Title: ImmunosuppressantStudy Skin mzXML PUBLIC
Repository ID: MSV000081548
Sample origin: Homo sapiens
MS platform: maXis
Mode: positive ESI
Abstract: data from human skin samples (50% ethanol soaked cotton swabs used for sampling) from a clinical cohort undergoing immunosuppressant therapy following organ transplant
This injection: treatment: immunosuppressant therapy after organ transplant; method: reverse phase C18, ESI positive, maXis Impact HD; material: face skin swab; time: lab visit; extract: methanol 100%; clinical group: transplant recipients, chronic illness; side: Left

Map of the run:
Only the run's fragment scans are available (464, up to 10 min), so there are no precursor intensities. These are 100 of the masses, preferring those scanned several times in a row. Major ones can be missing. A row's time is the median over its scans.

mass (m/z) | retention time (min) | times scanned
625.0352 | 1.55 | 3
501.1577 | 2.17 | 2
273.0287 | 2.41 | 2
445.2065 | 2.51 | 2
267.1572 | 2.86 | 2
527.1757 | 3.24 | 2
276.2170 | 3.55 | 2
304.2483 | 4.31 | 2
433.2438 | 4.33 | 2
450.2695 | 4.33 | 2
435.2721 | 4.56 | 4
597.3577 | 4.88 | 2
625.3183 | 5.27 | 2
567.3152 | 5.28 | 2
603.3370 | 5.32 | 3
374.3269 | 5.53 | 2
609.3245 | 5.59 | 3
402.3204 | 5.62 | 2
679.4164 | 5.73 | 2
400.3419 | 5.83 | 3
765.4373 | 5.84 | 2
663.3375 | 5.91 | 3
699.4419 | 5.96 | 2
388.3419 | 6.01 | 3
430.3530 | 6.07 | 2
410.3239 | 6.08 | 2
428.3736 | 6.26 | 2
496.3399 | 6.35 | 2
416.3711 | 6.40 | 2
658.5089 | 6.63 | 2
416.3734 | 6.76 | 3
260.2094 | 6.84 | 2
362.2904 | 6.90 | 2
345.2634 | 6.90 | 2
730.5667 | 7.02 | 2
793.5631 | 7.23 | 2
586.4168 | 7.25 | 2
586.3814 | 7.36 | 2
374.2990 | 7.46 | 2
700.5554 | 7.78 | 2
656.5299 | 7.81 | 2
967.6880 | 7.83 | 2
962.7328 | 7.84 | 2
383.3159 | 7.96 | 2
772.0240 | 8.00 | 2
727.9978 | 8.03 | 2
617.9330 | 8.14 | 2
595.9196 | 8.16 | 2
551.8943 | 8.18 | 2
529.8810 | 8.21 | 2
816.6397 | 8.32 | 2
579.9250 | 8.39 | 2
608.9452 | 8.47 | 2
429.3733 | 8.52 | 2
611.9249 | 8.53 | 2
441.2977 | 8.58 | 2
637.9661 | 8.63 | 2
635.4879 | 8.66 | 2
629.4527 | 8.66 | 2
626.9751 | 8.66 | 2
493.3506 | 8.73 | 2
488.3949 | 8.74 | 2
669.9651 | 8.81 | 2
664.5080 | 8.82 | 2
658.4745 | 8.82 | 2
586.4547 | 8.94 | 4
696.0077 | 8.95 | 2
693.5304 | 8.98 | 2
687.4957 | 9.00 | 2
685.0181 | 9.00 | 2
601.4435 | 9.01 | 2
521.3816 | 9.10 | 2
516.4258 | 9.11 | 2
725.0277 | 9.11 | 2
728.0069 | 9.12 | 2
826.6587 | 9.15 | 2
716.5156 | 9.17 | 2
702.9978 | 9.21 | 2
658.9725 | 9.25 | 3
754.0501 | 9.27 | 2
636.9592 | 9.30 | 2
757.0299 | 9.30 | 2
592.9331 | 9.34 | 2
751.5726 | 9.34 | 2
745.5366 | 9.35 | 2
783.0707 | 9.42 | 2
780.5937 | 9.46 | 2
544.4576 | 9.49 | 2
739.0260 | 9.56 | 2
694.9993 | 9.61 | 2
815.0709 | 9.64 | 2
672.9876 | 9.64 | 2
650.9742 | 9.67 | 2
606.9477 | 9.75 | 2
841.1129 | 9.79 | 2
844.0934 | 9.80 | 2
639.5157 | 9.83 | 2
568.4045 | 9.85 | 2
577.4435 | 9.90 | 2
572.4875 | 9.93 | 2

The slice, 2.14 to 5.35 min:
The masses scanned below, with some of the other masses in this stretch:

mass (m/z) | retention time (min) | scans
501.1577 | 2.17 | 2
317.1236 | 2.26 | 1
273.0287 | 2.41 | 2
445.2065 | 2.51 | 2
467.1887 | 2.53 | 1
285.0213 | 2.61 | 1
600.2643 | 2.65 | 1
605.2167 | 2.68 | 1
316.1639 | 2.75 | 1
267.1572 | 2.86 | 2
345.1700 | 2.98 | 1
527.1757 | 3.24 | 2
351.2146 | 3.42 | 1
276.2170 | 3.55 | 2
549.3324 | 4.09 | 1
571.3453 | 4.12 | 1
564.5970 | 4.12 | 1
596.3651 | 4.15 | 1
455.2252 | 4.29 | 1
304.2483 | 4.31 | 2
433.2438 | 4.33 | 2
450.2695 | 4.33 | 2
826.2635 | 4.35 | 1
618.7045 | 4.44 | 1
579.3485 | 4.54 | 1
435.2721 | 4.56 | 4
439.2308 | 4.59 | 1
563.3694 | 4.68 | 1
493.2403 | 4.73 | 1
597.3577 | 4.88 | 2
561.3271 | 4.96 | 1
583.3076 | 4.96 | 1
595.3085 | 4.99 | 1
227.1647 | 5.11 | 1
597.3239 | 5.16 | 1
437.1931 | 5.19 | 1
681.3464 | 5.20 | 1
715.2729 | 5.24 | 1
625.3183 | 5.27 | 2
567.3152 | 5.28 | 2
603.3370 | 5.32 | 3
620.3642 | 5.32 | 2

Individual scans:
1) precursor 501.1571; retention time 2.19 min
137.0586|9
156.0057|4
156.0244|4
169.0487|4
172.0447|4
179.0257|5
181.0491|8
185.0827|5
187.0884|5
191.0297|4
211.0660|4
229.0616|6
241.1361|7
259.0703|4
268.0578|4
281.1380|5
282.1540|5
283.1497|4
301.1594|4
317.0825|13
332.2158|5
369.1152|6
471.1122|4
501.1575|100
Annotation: Tentative composition C20H30NaO13+. This scan alone may not settle the call.

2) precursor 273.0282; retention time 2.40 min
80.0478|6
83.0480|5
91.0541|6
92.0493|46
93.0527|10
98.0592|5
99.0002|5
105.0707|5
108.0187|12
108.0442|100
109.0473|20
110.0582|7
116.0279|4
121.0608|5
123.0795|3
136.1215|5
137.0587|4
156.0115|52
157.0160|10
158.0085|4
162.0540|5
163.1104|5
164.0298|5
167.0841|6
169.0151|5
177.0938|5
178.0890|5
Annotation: Candidate ion formulas, none certain: C8H9N4O5S+ 0.55. If right, neutral C8H8N4O5S, [M+H]+. Under C8H9N4O5S+: fragment formulas: 164.0298 C3H6N3O5+, 158.0085 C5H4NO5+, 156.0115 C6H6NO2S+, 116.0279 C3H6N3S+, 108.0442 C6H6NO+, 108.0187 C4H2N3O+, 99.0002 C3H3N2S+, 98.0592 C5H8NO+, 92.0493 C6H6N+.

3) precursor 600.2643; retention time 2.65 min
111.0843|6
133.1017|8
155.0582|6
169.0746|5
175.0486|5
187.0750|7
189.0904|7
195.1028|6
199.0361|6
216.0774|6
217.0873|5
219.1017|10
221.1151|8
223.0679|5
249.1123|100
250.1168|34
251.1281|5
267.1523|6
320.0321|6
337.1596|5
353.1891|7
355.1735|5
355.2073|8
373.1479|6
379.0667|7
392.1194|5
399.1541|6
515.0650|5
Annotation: Likely formula C28H38O13 ([M+NH4]+, ion C28H42NO13+). Class: Lignan glycosides.
Peak formulas, by exact mass: 392.1194 = C15H22NO11+ | 373.1479 = C17H25O9+ | 355.2073 = C26H27O+ | 355.1735 = C18H27O7+ | 251.1281 = C14H19O4+ | 249.1123 = C14H17O4+ | 219.1017 = C13H15O3+ | 217.0873 = C13H13O3+ | 195.1028 = C11H15O3+ | 189.0904 = C12H13O2+ | 187.0750 = C12H11O2+

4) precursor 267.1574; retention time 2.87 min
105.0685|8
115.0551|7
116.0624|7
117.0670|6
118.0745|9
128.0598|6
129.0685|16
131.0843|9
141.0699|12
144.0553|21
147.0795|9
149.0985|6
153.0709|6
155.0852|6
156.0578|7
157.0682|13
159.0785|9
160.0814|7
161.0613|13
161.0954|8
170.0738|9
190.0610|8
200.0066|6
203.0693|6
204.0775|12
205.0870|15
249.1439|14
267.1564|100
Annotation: By mass alone: 144.0553 C8H6N3+.

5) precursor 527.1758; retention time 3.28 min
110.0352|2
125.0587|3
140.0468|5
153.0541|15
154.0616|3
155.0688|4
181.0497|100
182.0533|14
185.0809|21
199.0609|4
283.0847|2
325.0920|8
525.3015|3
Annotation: [M+H]+ of C24H30O13; a weak lead is COc1cc(C(=O)OCC2OC(Oc3cc(OC)c(OC)c(OC)c3)C(O)C(O)C2O)cc(OC)c1O or something close to it. Class: Tannins.
Peak formulas, by exact mass: 325.0920 = C15H17O8+ | 185.0809 = C9H13O4+ | 181.0497 = C9H9O4+ | 153.0541 = C8H9O3+
Candidates for C24H30O13 [M+H]+, with the chance of each: COc1cc(C(=O)OCC2OC(Oc3cc(OC)c(OC)c(OC)c3)C(O)C(O)C2O)cc(OC)c1O: 12% | COc1cc(OC)c(OC2OC(COC(=O)c3cc(OC)c(O)c(OC)c3)C(O)C(O)C2O)c(OC)c1 (in silico): 4% | not listed: 84%

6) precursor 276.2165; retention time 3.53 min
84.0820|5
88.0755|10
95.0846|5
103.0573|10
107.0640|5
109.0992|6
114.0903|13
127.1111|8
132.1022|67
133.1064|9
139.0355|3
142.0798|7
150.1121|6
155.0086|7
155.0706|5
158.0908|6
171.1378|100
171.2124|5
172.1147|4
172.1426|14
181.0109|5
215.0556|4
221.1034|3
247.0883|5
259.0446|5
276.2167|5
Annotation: Likely formula C14H29NO4 ([M+H]+, ion C14H30NO4+).
Peak formulas, by exact mass: 276.2167 = C14H30NO4+ (precursor) | 171.1378 = C10H19O2+ | 150.1121 = C6H16NO3+ | 132.1022 = C6H14NO2+ | 127.1111 = C8H15O+ | 95.0846 = C7H11+ | 88.0755 = C4H10NO+
Candidates for C14H29NO4 [M+H]+, with the chance of each: 2-[2-(2-aminoethoxy)ethoxy]ethyl octanoate, CCCCCCCC(=O)OCCOCCOCCN: 22% | N-[2-(2-hydroxyethoxy)ethyl]-N-(2-hydroxyethyl)octanamide, CCCCCCCC(=O)N(CCO)CCOCCO: 5% | not listed: 73%

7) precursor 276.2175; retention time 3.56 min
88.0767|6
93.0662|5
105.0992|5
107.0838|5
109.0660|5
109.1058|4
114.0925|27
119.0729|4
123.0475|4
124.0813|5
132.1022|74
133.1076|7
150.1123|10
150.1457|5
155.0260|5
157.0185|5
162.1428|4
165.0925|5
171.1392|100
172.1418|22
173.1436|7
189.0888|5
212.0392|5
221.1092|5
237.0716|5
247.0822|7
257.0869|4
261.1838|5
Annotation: Tentative composition C14H30NO4+. This scan alone may not settle the call.

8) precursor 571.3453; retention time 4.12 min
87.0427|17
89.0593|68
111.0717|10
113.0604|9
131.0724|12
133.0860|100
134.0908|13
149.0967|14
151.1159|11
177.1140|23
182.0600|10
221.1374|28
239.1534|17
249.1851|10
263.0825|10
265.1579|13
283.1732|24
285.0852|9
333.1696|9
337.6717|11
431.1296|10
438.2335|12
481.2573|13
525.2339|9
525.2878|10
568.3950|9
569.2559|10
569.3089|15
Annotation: By mass alone: 149.0967 C10H13O+, 113.0604 C6H9O2+, 89.0593 C4H9O2+. Often a marker: 89.0593 (polyethylene glycol unit); isomers are possible.

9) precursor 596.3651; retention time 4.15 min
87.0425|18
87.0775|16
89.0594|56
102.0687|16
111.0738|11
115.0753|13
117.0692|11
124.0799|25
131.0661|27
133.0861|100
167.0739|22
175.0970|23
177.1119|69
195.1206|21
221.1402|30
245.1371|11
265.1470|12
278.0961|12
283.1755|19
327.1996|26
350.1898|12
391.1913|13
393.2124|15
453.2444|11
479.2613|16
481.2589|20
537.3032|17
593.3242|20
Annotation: By mass alone: 117.0692 C9H9+, 89.0594 C4H9O2+. Often a marker: 89.0594 (polyethylene glycol unit); isomers are possible.

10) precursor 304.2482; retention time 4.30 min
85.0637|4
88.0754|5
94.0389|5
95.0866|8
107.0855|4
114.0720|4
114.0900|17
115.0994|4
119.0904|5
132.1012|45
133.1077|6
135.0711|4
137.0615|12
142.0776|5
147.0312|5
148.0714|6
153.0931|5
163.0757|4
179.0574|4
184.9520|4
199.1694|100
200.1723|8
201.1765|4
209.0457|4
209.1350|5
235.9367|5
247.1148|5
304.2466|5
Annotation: Likely formula C16H33NO4 ([M+H]+, ion C16H34NO4+). Class: Fatty Acyls.
Peak formulas, by exact mass: 304.2466 = C16H34NO4+ (precursor) | 199.1694 = C12H23O2+ | 132.1012 = C6H14NO2+ | 107.0855 = C8H11+ | 95.0866 = C7H11+ | 88.0754 = C4H10NO+
Candidates for C16H33NO4 [M+H]+, with the chance of each: 2-[bis(2-hydroxyethyl)amino]ethyl decanoate, CCCCCCCCCC(=O)OCCN(CCO)CCO: 36% | not listed: 64%

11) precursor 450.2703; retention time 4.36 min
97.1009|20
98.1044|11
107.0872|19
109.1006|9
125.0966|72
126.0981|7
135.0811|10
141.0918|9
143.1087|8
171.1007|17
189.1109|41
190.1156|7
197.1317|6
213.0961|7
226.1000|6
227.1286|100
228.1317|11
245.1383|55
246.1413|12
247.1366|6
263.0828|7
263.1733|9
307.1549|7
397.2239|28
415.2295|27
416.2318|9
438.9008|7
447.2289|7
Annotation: Tentative composition C21H40NO9+.
Peak formulas, by exact mass: 397.2239 = C21H33O7+ (2 H2O + NH3 lost) | 245.1383 = C12H21O5+ | 227.1286 = C12H19O4+ | 213.0961 = C7H17O7+ | 197.1317 = C15H17+ | 171.1007 = C9H15O3+ | 141.0918 = C8H13O2+ | 135.0811 = C9H11O+ | 125.0966 = C8H13O+ | 109.1006 = C8H13+ | 97.1009 = C7H13+

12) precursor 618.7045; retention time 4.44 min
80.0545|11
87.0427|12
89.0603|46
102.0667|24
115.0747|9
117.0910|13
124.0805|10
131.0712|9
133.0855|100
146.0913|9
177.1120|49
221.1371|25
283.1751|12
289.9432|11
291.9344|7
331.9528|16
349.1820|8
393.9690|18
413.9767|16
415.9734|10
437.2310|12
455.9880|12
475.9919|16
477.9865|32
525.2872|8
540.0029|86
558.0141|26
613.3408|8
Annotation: By mass alone: 131.0712 C6H11O3+, 89.0603 C4H9O2+. Often a marker: 89.0603 (polyethylene glycol unit); isomers are possible.

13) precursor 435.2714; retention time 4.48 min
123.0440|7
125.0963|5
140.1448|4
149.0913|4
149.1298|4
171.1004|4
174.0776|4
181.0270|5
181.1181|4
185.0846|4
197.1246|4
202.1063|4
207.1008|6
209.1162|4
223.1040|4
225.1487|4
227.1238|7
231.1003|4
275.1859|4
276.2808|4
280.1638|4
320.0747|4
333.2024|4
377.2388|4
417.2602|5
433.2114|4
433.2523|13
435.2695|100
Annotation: Mass differences fit H2O to 417.2602. By mass alone: 149.0913 C5H13N2O3+.

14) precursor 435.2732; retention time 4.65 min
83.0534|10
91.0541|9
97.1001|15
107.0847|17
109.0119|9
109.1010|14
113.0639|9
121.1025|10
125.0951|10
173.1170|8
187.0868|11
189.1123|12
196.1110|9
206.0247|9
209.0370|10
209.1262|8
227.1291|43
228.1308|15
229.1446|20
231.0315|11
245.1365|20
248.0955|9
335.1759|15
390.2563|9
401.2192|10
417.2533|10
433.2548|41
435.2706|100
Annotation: By mass alone: 109.1010 C8H13+, 91.0541 C7H7+. Often a marker: 91.0541 (benzyl or tropylium); isomers are possible.

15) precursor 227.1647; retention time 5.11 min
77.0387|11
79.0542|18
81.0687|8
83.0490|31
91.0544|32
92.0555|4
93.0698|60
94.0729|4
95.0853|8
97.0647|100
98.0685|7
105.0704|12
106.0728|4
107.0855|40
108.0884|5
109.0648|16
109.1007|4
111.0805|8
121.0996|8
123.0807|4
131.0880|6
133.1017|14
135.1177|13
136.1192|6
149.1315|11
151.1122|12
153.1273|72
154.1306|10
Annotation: The ion is C13H23O3+.
Peak formulas, by exact mass: 153.1273 = C10H17O+ (C3H6O2 lost) | 151.1122 = C10H15O+ (C3H8O2 lost) | 135.1177 = C10H15+ (C3H8O3 lost) | 111.0805 = C7H11O+ | 109.0648 = C7H9O+ | 107.0855 = C8H11+ | 105.0704 = C8H9+ | 97.0647 = C6H9O+ | 95.0853 = C7H11+ | 93.0698 = C7H9+ | 91.0544 = C7H7+ | 83.0490 = C5H7O+ | 79.0542 = C6H7+ | 77.0387 = C6H5+

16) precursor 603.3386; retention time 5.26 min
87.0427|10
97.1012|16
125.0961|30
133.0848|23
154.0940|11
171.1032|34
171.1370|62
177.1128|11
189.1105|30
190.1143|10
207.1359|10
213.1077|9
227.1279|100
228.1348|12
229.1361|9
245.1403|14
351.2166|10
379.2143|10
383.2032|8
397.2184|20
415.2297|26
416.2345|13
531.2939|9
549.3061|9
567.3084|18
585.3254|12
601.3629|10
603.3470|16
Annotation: Tentative composition C30H51O12+. This scan alone may not settle the call.
Peak formulas, by exact mass: 585.3254 = C30H49O11+ (H2O lost) | 549.3061 = C30H45O9+ (3 H2O lost) | 531.2939 = C30H43O8+ | 351.2166 = C20H31O5+ | 227.1279 = C12H19O4+ | 177.1128 = C8H17O4+ | 171.1370 = C10H19O2+ | 125.0961 = C8H13O+ | 97.1012 = C7H13+

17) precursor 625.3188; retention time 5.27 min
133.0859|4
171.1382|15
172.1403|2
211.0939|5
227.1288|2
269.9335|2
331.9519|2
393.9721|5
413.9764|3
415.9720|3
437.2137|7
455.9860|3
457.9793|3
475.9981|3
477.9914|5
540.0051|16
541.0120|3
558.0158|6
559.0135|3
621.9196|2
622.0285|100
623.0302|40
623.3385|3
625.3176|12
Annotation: Tentative composition C30H50NaO12+. This scan alone may not settle the call. Some main peaks are unassigned, so the spectrum may be mixed.

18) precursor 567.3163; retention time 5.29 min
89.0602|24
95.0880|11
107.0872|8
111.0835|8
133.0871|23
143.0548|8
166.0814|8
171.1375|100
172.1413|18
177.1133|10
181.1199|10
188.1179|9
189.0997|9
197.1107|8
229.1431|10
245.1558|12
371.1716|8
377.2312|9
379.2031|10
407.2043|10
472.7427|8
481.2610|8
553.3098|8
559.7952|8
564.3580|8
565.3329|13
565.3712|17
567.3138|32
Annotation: Tentative composition C25H52NaO10S+. This spectrum alone may not be enough to confirm it.
Peak formulas, by exact mass: 567.3138 = C25H52NaO10S+ (precursor) | 371.1716 = C15H31O8S+ | 245.1558 = C13H25O2S+ | 229.1431 = C12H21O4+ | 181.1199 = C9H18NaO2+ | 177.1133 = C8H17O4+ | 171.1375 = C10H19O2+ | 89.0602 = C4H9O2+
Candidates for C25H52O10S [M+Na]+, with the chance of each: CCCCCCCCCCCCCOCCOCCOCCOCCOCCOCCOS(=O)(=O)O: 34% | not listed: 66%

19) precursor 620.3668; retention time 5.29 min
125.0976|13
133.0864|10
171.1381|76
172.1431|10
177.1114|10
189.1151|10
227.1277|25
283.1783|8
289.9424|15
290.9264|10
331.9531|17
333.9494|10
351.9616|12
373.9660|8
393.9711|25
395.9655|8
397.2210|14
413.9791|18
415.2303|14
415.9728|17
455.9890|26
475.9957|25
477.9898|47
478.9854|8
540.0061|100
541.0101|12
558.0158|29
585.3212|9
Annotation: The ion is C30H54NO12+. Some main peaks are unassigned, so the spectrum may be mixed.

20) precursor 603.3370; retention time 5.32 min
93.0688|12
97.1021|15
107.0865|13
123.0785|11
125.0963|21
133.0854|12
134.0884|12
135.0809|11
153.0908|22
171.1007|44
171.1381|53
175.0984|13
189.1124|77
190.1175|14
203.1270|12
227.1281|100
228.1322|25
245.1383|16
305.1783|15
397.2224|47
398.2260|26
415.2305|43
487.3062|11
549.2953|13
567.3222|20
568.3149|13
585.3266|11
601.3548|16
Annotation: Tentative composition C30H51O12+.
Peak formulas, by exact mass: 585.3266 = C30H49O11+ (H2O lost) | 487.3062 = C29H43O6+ | 415.2305 = C21H35O8+ | 397.2224 = C21H33O7+ | 245.1383 = C12H21O5+ | 227.1281 = C12H19O4+ | 203.1270 = C10H19O4+ | 189.1124 = C9H17O4+ | 171.1381 = C10H19O2+ | 171.1007 = C9H15O3+ | 153.0908 = C9H13O2+ | 135.0809 = C9H11O+ | 125.0963 = C8H13O+ | 107.0865 = C8H11+ | 97.1021 = C7H13+

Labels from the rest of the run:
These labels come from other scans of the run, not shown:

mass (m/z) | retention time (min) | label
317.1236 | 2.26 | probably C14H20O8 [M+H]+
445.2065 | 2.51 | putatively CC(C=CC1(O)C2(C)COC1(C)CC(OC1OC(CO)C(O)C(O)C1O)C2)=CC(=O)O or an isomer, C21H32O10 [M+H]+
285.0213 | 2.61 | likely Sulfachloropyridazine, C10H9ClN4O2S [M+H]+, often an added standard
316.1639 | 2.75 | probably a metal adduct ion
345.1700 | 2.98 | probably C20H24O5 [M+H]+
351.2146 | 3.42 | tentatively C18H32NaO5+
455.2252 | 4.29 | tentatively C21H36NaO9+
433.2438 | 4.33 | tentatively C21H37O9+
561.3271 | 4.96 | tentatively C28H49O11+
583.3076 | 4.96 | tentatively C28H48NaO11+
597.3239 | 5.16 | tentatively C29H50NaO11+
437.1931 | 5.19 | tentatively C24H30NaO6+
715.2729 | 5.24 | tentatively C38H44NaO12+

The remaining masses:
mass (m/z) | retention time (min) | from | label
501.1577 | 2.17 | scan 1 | tentatively C20H30NaO13+
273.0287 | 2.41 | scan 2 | unknown
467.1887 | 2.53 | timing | probably [M+Na]+ of the molecule that gives 445.2065 (C21H32O10)
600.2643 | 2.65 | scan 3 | probably C28H38O13 [M+NH4]+
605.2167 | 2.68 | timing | probably [M+Na]+ of the molecule that gives 600.2643 (C28H38O13)
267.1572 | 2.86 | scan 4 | unknown
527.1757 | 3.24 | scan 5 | tentatively COc1cc(C(=O)OCC2OC(Oc3cc(OC)c(OC)c(OC)c3)C(O)C(O)C2O)cc(OC)c1O or an isomer, C24H30O13 [M+H]+
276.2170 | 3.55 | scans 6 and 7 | probably C14H29NO4 [M+H]+
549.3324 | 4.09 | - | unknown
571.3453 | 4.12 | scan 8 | unknown
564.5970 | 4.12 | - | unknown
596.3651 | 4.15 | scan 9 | unknown
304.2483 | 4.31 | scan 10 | probably C16H33NO4 [M+H]+
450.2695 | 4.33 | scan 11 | tentatively C21H40NO9+
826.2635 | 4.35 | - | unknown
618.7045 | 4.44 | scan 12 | unknown
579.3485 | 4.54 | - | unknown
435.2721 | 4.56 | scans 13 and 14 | unknown
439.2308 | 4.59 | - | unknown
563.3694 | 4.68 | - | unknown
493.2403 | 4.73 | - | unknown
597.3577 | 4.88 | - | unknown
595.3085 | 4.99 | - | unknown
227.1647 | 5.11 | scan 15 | C13H23O3+
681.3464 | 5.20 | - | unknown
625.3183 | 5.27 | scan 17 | tentatively C30H50NaO12+ (the spectrum may be mixed)
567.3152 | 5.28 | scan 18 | tentatively C25H52NaO10S+
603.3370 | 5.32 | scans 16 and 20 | tentatively C30H51O12+
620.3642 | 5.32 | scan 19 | probably C30H54NO12+ (the spectrum may be mixed)

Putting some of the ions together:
- At 2.51 min, 2 masses probably come from one molecule, putatively CC(C=CC1(O)C2(C)COC1(C)CC(OC1OC(CO)C(O)C(O)C1O)C2)=CC(=O)O or an isomer (C21H32O10): 445.2065 [M+H]+ and 467.1887 [M+Na]+.
- At 2.65 min, 2 masses probably come from one molecule, C28H38O13: 600.2643 [M+NH4]+ and 605.2167 [M+Na]+.